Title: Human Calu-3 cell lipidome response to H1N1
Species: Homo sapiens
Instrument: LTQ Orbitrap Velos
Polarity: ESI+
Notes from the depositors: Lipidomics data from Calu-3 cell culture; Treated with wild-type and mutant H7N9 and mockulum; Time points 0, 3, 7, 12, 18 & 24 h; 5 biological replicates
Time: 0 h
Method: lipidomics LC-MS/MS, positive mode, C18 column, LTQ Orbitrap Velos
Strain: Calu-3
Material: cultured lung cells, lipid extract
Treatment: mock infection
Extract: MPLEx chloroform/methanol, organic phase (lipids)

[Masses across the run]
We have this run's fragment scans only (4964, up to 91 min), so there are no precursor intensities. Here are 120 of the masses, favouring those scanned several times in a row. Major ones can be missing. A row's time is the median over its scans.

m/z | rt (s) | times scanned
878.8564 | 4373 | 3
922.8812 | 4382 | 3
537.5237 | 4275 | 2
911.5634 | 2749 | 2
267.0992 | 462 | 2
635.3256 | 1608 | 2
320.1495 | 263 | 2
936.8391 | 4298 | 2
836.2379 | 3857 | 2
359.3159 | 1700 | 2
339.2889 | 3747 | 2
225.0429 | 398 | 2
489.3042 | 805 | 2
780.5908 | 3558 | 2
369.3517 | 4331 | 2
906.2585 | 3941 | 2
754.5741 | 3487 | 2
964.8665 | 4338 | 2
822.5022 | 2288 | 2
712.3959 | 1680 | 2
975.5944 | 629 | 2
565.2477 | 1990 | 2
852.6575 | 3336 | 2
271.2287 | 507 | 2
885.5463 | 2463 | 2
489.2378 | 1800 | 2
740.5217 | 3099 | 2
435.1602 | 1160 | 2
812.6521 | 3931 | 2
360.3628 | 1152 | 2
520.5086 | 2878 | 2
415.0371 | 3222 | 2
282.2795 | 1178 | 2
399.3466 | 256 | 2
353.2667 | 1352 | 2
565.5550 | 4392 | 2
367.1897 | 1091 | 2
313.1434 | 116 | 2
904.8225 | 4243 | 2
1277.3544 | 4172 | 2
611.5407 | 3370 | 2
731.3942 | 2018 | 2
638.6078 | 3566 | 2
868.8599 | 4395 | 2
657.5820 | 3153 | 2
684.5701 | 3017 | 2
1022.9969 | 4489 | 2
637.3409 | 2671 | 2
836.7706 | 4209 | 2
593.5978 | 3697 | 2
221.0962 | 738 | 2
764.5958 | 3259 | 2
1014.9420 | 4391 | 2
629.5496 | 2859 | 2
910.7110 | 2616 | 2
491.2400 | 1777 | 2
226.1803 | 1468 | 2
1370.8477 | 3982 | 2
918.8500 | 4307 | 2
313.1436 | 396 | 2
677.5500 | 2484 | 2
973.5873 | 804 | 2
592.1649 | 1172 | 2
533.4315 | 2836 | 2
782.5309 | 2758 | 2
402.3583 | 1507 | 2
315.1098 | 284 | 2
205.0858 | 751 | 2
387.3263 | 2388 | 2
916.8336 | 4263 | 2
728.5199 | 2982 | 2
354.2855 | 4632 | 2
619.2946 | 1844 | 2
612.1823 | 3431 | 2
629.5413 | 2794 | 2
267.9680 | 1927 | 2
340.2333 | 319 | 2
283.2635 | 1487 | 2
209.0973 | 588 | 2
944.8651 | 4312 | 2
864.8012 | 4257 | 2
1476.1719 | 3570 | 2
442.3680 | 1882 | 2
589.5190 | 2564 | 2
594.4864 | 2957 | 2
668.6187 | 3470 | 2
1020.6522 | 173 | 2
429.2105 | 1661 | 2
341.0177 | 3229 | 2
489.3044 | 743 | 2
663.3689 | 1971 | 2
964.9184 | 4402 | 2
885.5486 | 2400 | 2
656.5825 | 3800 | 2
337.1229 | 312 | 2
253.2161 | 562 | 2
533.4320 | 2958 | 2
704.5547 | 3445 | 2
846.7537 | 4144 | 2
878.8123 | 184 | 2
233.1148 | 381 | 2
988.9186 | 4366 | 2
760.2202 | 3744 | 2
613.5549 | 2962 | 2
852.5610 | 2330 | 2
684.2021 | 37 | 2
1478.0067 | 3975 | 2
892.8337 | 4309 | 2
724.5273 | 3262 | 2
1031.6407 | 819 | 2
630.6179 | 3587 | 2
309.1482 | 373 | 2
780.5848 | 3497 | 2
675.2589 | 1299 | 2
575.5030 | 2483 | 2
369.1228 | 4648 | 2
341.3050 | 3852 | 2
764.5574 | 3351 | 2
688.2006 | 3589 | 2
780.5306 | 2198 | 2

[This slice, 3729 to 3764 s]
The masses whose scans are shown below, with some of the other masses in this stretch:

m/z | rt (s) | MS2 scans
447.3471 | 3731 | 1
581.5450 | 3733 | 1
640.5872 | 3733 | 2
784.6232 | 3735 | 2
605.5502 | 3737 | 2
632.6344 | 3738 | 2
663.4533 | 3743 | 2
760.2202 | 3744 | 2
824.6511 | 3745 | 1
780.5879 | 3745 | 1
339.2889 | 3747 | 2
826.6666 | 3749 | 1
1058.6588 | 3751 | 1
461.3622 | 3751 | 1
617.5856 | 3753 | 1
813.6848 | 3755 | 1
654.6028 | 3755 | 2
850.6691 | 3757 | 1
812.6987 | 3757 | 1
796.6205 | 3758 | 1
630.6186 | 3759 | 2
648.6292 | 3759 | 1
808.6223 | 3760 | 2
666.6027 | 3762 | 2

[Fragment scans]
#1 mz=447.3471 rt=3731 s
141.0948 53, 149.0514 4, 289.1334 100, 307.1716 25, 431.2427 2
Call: Best ion formula, uncertain: C28H47O4+. Much of the strong signal is not assigned to this ion.

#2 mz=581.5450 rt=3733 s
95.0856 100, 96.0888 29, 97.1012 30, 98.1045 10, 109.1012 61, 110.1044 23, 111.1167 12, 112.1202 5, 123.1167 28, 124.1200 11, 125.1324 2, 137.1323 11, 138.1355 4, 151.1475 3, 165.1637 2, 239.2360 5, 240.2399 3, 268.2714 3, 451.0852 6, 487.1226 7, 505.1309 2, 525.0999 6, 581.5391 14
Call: Small ions: 137.1323 C10H17+, 123.1167 C9H15+, 111.1167 C8H15+, 109.1012 C8H13+, 97.1012 C7H13+, 95.0856 C7H11+.

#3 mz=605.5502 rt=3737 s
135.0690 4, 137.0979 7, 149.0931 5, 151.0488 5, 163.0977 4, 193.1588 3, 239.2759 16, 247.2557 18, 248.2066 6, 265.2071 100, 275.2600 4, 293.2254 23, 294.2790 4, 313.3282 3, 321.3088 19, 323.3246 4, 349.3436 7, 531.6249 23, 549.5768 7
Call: The ion is C39H73O4+. This scan alone may not settle the call.

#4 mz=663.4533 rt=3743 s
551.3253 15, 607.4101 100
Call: The ion is C42H64O4P+. This scan alone may not settle the call.

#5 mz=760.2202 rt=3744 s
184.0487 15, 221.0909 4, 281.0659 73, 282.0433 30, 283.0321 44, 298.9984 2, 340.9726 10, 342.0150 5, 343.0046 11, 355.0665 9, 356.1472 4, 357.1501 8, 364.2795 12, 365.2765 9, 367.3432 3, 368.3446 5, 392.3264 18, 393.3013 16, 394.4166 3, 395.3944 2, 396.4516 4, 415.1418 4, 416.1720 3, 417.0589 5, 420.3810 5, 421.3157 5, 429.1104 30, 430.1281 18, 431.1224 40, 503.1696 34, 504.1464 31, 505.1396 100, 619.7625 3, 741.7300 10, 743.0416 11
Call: Likely siloxane background ion. This scan alone may not settle the call.

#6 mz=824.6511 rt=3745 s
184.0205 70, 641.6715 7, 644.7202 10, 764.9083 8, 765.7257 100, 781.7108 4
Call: Best ion formula, uncertain: C48H91NO7P+. This scan alone may not settle the call. Much of the strong signal is not assigned to this ion.

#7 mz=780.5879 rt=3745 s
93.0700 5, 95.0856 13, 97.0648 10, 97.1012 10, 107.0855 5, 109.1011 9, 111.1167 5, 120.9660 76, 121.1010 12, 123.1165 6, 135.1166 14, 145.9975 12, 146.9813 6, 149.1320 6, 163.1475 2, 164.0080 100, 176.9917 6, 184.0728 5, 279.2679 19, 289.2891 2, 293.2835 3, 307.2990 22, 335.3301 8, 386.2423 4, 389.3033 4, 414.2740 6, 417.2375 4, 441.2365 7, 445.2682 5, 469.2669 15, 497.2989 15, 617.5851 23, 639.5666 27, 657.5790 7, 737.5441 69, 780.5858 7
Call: Neutral losses: C2H8NO4P to 639.5666. Small ions: 149.1320 C11H17+, 135.1166 C10H15+, 123.1165 C9H15+, 121.1010 C9H13+, 111.1167 C8H15+, 109.1011 C8H13+, 107.0855 C8H11+, 97.1012 C7H13+, 97.0648 C6H9O+, 95.0856 C7H11+, 93.0700 C7H9+.

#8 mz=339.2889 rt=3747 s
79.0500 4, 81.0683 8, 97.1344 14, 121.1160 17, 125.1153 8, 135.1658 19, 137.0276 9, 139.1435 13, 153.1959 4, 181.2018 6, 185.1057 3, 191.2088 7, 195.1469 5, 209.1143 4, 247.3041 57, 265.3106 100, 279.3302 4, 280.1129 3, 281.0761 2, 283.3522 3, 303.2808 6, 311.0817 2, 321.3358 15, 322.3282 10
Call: The ion is C21H39O3+. This scan alone may not settle the call. Much of the strong signal is not assigned to this ion.

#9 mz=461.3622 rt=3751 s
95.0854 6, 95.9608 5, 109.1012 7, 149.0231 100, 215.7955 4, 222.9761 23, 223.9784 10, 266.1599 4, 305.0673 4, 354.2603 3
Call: Small ions: 109.1012 C8H13+, 95.0854 C7H11+. Tentative formulas, best first: C29H49O4+ 0.35.

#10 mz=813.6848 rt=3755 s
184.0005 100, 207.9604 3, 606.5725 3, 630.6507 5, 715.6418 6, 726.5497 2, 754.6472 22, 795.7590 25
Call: Likely formula C47H93N2O6P ([M+H]+, ion C47H94N2O6P+). Likely class: Sphingolipids.
Assigned peaks: 754.6472 = C45H89NO5P+; 184.0005 = C3H7NO6P+

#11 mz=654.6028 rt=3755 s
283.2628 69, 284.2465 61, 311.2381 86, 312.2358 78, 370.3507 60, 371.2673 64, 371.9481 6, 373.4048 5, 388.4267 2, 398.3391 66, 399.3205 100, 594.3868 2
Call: Best ion formula, uncertain: C40H80NO5+.

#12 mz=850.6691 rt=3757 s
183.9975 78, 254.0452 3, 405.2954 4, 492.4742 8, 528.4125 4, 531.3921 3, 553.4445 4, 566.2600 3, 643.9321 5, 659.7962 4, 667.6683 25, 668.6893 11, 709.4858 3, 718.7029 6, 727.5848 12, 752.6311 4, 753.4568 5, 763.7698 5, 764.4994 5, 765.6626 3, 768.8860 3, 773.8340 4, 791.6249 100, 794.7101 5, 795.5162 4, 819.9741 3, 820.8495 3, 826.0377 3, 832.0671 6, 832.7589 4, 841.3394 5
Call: Best ion formula, uncertain: C50H93NO7P+.

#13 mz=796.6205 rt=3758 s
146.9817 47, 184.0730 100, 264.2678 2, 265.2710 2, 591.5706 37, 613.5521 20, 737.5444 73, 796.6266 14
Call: Best ion formula, uncertain: C44H88NNaO7P+.
Assigned peaks: 796.6266 = C44H88NNaO7P+ precursor; 737.5444 = C41H79NaO7P+; 613.5521 = C39H74NaO3+; 146.9817 = C2H5NaO4P+

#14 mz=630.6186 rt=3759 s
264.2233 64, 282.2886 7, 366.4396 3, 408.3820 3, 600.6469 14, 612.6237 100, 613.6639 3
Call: The ion is C42H80NO2+. This scan alone may not settle the call. Much of the strong signal is not assigned to this ion.

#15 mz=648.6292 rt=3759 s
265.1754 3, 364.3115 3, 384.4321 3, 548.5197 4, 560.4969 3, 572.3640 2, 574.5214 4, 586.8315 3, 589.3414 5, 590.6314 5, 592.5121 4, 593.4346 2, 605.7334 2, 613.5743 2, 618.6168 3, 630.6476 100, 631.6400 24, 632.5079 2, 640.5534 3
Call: Likely inorganic or metal-containing ion.

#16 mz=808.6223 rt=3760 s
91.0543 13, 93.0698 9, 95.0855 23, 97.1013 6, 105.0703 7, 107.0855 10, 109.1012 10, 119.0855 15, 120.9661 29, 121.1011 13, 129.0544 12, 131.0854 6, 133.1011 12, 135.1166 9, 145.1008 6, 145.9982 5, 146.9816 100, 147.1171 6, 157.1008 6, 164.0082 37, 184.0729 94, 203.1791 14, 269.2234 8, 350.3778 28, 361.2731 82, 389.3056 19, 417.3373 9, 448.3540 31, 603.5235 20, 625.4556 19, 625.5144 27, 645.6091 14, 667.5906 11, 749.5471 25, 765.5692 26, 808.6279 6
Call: The ion is C47H87NO7P+. Likely class: Glycerophospholipids.
Assigned peaks: 808.6279 = C47H87NO7P+ precursor; 765.5692 = C44H80NO7P+•; 749.5471 = C44H78O7P+; 667.5906 = C44H77NO3+•; 625.5144 = C34H74O7P+; 448.3540 = C24H51NO4P+; 417.3373 = C27H45O3+; 389.3056 = C25H41O3+; 361.2731 = C23H37O3+; 350.3778 = C24H48N+; 203.1791 = C15H23+; 184.0729 = C5H15NO4P+; 157.1008 = C12H13+; 147.1171 = C11H15+; 145.1008 = C11H13+; 135.1166 = C10H15+; 133.1011 = C10H13+; 131.0854 = C10H11+; 129.0544 = C6H9O3+; 121.1011 = C9H13+; 119.0855 = C9H11+; 109.1012 = C8H13+; 107.0855 = C8H11+; 105.0703 = C8H9+; 97.1013 = C7H13+; 95.0855 = C7H11+; 93.0698 = C7H9+; 91.0543 = C7H7+

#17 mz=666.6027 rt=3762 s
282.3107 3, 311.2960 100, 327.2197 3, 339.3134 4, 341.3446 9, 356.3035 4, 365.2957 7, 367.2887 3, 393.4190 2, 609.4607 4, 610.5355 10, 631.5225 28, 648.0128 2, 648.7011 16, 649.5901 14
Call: Best ion formula, uncertain: C41H80NO5+.

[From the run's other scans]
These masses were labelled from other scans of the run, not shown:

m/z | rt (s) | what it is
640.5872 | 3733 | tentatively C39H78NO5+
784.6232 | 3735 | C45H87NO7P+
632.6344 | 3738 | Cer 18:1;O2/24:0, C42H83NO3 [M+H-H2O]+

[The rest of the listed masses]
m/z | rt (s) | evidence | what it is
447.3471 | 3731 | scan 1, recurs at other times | tentatively C28H47O4+ (the spectrum may be mixed) (perhaps background, or a peak's tail)
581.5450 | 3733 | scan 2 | unassigned
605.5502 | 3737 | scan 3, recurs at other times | probably C39H73O4+ (perhaps background, or a peak's tail)
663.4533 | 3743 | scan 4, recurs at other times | probably C42H64O4P+ (perhaps background, or a peak's tail)
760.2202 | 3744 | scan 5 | probably a siloxane background ion
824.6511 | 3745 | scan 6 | tentatively C48H91NO7P+ (the spectrum may be mixed)
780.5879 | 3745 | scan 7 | unassigned
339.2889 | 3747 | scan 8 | probably C21H39O3+ (the spectrum may be mixed)
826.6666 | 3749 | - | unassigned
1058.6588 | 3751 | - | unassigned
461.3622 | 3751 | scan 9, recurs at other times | unassigned (perhaps background, or a peak's tail)
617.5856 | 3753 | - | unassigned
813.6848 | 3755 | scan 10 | probably C47H93N2O6P [M+H]+
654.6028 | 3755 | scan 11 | tentatively C40H80NO5+
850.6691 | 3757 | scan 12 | tentatively C50H93NO7P+
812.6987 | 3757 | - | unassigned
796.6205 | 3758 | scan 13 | tentatively C44H88NNaO7P+
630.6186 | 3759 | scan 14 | probably C42H80NO2+ (the spectrum may be mixed)
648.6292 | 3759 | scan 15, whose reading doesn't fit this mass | unassigned
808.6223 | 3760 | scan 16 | C47H87NO7P+
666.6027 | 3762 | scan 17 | tentatively C41H80NO5+